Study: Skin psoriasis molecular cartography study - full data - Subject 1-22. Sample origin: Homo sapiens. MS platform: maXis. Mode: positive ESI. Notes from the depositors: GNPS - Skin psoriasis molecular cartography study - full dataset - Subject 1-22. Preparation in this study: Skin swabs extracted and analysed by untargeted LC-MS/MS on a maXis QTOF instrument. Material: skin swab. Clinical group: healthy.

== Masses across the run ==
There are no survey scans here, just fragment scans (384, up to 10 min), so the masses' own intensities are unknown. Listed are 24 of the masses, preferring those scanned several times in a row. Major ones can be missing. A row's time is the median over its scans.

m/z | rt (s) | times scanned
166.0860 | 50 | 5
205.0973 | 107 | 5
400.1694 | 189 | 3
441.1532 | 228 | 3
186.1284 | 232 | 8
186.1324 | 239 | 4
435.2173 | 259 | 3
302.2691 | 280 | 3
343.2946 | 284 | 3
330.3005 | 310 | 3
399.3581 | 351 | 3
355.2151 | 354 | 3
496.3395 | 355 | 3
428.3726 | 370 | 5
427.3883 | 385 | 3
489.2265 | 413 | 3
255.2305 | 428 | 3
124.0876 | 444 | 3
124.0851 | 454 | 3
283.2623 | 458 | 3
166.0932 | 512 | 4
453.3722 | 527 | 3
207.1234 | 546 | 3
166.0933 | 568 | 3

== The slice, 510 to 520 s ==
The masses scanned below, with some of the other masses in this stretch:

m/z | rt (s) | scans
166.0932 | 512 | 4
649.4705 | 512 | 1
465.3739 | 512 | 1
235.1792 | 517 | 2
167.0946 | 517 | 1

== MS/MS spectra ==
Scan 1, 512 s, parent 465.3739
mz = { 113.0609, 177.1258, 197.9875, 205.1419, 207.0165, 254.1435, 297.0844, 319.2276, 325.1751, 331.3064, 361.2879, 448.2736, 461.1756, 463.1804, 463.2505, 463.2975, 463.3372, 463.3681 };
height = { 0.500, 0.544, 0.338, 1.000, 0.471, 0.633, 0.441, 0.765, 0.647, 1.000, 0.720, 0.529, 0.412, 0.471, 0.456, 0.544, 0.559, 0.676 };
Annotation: Tentative composition C30H50NaO2+. Another ion of the same compound would help confirm this.

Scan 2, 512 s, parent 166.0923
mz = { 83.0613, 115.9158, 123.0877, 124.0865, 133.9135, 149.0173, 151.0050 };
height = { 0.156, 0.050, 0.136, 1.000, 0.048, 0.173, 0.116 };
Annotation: Losses from the precursor: HNCO to 123.0877.

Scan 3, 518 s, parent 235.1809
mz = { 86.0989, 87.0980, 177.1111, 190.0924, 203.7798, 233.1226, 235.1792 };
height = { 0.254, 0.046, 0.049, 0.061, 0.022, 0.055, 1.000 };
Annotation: Tentative composition C14H23N2O+.

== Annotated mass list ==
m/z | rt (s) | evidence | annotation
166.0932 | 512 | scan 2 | unlabelled
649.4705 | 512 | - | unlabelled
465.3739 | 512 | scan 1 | tentatively C30H50NaO2+
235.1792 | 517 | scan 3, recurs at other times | tentatively C14H23N2O+ (perhaps background, or a peak's tail)
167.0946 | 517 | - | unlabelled